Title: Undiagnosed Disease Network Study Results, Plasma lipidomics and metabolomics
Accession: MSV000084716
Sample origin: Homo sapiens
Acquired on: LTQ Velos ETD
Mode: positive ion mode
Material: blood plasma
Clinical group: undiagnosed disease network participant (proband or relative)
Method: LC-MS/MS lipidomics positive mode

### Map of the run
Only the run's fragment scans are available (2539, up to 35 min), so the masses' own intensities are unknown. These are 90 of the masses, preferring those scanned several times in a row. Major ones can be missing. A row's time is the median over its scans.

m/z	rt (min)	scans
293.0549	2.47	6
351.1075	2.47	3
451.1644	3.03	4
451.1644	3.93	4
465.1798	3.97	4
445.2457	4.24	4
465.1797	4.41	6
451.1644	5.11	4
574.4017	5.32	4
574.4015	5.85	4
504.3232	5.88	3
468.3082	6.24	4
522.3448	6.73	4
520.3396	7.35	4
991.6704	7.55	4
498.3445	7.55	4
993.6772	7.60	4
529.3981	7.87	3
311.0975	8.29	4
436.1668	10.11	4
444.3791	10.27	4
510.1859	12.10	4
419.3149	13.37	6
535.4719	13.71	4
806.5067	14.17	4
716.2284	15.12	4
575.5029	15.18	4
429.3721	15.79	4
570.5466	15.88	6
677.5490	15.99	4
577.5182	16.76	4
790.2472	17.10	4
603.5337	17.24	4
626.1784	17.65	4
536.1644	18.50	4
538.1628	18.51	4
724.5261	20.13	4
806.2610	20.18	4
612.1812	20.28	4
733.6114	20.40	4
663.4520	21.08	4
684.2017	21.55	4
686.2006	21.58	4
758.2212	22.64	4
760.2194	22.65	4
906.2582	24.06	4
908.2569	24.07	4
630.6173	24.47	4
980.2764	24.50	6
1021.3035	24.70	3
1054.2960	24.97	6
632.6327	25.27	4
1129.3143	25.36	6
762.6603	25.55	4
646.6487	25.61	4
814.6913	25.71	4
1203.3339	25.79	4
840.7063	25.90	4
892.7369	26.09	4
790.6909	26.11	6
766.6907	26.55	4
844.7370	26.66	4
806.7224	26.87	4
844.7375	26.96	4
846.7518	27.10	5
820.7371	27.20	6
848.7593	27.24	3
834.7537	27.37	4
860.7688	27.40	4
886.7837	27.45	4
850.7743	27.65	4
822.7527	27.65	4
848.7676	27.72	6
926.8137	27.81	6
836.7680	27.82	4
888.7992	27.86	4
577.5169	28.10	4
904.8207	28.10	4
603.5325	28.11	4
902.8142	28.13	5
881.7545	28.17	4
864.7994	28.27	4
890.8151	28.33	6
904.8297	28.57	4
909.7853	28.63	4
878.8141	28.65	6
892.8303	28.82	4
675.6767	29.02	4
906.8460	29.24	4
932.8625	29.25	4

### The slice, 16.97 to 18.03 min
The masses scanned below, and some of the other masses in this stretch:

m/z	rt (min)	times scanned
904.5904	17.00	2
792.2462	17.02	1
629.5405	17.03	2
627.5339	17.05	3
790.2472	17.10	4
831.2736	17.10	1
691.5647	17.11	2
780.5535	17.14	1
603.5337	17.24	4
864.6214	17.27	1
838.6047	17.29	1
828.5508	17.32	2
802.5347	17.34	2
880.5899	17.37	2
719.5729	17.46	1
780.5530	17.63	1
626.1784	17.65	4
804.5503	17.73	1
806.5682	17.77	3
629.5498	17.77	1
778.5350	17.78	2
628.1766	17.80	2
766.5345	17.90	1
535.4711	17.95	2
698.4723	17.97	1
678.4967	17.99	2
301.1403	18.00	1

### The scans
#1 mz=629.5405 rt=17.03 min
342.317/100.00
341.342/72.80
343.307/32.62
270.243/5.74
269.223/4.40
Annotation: Tentative composition C41H71O4+. What was isolated is the M+2 isotope of that ion.

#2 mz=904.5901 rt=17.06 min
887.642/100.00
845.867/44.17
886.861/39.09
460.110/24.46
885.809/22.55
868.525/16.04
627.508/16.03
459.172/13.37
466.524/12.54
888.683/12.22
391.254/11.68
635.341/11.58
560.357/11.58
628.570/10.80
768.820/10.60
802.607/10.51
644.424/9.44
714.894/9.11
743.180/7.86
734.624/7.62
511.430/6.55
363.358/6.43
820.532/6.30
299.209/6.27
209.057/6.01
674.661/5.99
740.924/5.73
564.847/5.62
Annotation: Tentative composition C47H87NO13P+. Much of the strong signal is not assigned to this ion.

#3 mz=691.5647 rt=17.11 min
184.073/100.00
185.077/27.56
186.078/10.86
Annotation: Likely inorganic or metal-containing ion. A better scan would help confirm this. Estimated probability 0.58.

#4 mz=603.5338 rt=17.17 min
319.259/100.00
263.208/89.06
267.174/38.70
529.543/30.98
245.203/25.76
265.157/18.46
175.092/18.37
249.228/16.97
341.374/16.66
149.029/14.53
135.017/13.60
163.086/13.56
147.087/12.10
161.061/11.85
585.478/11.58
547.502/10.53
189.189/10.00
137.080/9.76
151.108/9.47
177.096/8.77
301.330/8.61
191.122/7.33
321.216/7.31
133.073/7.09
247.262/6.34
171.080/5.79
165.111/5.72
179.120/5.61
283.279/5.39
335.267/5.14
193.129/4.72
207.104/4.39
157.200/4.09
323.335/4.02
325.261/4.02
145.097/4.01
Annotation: Tentative composition C39H71O4+. A better scan would help confirm this. Much of the strong signal is not assigned to this ion.

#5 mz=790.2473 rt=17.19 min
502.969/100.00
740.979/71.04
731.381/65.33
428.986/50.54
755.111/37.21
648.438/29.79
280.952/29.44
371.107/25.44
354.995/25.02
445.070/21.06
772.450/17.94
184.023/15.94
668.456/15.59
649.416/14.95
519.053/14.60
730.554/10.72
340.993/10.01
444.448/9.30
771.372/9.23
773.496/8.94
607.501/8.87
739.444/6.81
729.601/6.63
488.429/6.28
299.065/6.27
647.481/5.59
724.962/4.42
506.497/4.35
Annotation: Likely siloxane background ion. A better scan would help confirm this. Estimated probability 0.93.

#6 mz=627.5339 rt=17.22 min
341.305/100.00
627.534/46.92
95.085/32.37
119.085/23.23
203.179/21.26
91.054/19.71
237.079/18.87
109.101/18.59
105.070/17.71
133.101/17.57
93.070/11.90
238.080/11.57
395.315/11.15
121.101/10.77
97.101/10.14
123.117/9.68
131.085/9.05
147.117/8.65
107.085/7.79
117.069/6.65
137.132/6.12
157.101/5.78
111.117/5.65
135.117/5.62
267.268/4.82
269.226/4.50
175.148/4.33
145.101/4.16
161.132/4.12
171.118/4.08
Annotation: Tentative composition C41H71O4+.
Peaks:
  91.054 = C7H7+
  93.070 = C7H9+
  95.085 = C7H11+
  97.101 = C7H13+
  105.070 = C8H9+
  107.085 = C8H11+
  109.101 = C8H13+
  111.117 = C8H15+
  117.069 = C9H9+
  119.085 = C9H11+
  121.101 = C9H13+
  123.117 = C9H15+
  131.085 = C10H11+
  133.101 = C10H13+
  135.117 = C10H15+
  137.132 = C10H17+
  145.101 = C11H13+
  147.117 = C11H15+
  157.101 = C12H13+
  161.132 = C12H17+
  171.118 = C13H15+
  175.148 = C13H19+
  203.179 = C15H23+
  267.268 = C18H35O+
  269.226 = C20H29+
  341.305 = C21H41O3+
  395.315 = C24H43O4+
  627.534 = C41H71O4+ (precursor)

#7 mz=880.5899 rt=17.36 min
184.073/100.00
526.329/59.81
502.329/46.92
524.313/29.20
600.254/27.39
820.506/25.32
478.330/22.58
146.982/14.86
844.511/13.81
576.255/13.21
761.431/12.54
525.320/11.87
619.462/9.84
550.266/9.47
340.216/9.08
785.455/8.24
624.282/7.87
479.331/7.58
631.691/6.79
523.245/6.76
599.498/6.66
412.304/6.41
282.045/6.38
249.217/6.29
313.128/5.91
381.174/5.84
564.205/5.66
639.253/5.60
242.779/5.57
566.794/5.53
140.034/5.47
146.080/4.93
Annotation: Tentative composition C45H87NO13P+. A better scan would help confirm this. Estimated probability 0.69.
Peaks:
  184.073 = C5H15NO4P+
  282.045 = C8H12NO10+
  313.128 = C15H21O7+
  381.174 = C16H29O10+
  502.329 = C26H49NO6P+
  525.320 = C25H50O9P+

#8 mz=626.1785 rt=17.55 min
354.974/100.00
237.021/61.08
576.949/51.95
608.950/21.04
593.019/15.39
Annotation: Likely siloxane background ion. A better scan would help confirm this. Estimated probability 0.93.

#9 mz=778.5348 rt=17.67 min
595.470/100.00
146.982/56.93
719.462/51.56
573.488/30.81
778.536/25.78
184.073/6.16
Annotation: Tentative composition C42H78NNaO8P+. Estimated probability 0.51. Likely class: Glycerophospholipids.
Peaks:
  146.982 = C2H5NaO4P+
  573.488 = C37H65O4+
  719.462 = C39H69NaO8P+
  778.536 = C42H78NNaO8P+ (precursor)

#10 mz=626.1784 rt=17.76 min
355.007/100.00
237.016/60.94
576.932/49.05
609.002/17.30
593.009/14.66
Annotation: Likely siloxane background ion. A better scan would help confirm this. Estimated probability 0.93.

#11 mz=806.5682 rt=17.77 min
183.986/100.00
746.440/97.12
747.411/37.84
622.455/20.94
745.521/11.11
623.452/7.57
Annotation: Composition C46H81NO8P+; not identified further. A better scan would help confirm this. Much of the strong signal is not assigned to this ion.

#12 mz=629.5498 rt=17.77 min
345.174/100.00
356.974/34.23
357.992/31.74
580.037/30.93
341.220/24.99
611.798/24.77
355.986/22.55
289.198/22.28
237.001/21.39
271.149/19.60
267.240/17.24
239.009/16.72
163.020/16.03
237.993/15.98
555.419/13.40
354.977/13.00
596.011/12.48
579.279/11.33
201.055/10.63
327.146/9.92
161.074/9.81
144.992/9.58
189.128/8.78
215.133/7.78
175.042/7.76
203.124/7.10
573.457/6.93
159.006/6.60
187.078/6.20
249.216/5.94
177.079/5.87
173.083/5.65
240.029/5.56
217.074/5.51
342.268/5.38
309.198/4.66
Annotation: Tentative composition C41H73O4+. A better scan would help confirm this. Much of the strong signal is not assigned to this ion.

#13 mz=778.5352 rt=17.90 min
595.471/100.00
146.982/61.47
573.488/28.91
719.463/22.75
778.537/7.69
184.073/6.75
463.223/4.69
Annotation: Tentative composition C42H78NNaO8P+. Estimated probability 0.51. Likely class: Glycerophospholipids.
Peaks:
  146.982 = C2H5NaO4P+
  463.223 = C23H37NaO6P+
  573.488 = C37H65O4+
  719.463 = C39H69NaO8P+
  778.537 = C42H78NNaO8P+ (precursor)

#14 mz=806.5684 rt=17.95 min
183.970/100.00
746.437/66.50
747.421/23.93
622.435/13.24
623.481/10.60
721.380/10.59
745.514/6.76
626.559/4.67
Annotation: Tentative composition C46H81NO8P+. A better scan would help confirm this. Much of the strong signal is not assigned to this ion.

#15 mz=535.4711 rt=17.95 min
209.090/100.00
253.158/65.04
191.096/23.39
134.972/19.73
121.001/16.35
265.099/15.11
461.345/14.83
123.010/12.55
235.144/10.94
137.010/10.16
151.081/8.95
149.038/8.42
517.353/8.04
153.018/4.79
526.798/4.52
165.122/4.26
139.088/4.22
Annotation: Composition C34H63O4+; not identified further. A better scan would help confirm this. Much of the strong signal is not assigned to this ion.

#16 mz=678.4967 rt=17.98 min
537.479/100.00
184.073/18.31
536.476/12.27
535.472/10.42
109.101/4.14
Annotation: Tentative composition C36H71NO8P+. What was isolated is the M+2 isotope of that ion. Estimated probability 0.64.

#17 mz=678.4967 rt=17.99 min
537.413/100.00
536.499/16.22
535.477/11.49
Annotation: Tentative composition C36H71NO8P+. What was isolated is the M+2 isotope of that ion.

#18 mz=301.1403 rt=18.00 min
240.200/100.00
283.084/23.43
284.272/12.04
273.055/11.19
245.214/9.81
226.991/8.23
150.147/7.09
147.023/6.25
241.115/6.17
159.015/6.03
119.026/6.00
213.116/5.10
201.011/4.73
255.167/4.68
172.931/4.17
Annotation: Composition C16H22NaO4+; not identified further. Another ion of the same compound would help confirm this. Much of the strong signal is not assigned to this ion.

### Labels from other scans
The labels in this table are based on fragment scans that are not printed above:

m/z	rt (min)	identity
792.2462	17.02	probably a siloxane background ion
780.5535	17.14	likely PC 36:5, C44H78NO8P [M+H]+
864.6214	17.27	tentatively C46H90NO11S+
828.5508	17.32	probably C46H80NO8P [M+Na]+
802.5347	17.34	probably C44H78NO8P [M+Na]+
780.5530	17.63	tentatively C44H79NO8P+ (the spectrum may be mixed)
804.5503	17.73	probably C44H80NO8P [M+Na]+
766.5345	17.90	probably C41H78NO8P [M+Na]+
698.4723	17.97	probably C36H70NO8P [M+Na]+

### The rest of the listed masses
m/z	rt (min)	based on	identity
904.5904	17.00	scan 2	tentatively C47H87NO13P+ (the spectrum may be mixed)
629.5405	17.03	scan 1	perhaps an isotope peak of C41H71O4+
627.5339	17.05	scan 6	tentatively C41H71O4+
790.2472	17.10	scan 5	probably a siloxane background ion
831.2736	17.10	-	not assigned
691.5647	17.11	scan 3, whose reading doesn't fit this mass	not assigned
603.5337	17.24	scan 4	tentatively C39H71O4+ (the spectrum may be mixed)
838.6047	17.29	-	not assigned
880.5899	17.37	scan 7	tentatively C45H87NO13P+
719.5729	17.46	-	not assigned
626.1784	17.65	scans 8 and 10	probably a siloxane background ion
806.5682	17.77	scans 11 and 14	probably C46H81NO8P+ (the spectrum may be mixed)
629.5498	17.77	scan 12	tentatively C41H73O4+ (the spectrum may be mixed)
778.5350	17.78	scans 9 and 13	tentatively C42H78NNaO8P+
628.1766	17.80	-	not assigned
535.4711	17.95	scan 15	probably C34H63O4+ (the spectrum may be mixed)
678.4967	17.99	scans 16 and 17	perhaps an isotope peak of C36H71NO8P+
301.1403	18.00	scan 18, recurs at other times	probably C16H22NaO4+ (the spectrum may be mixed) (perhaps background, or a peak's tail)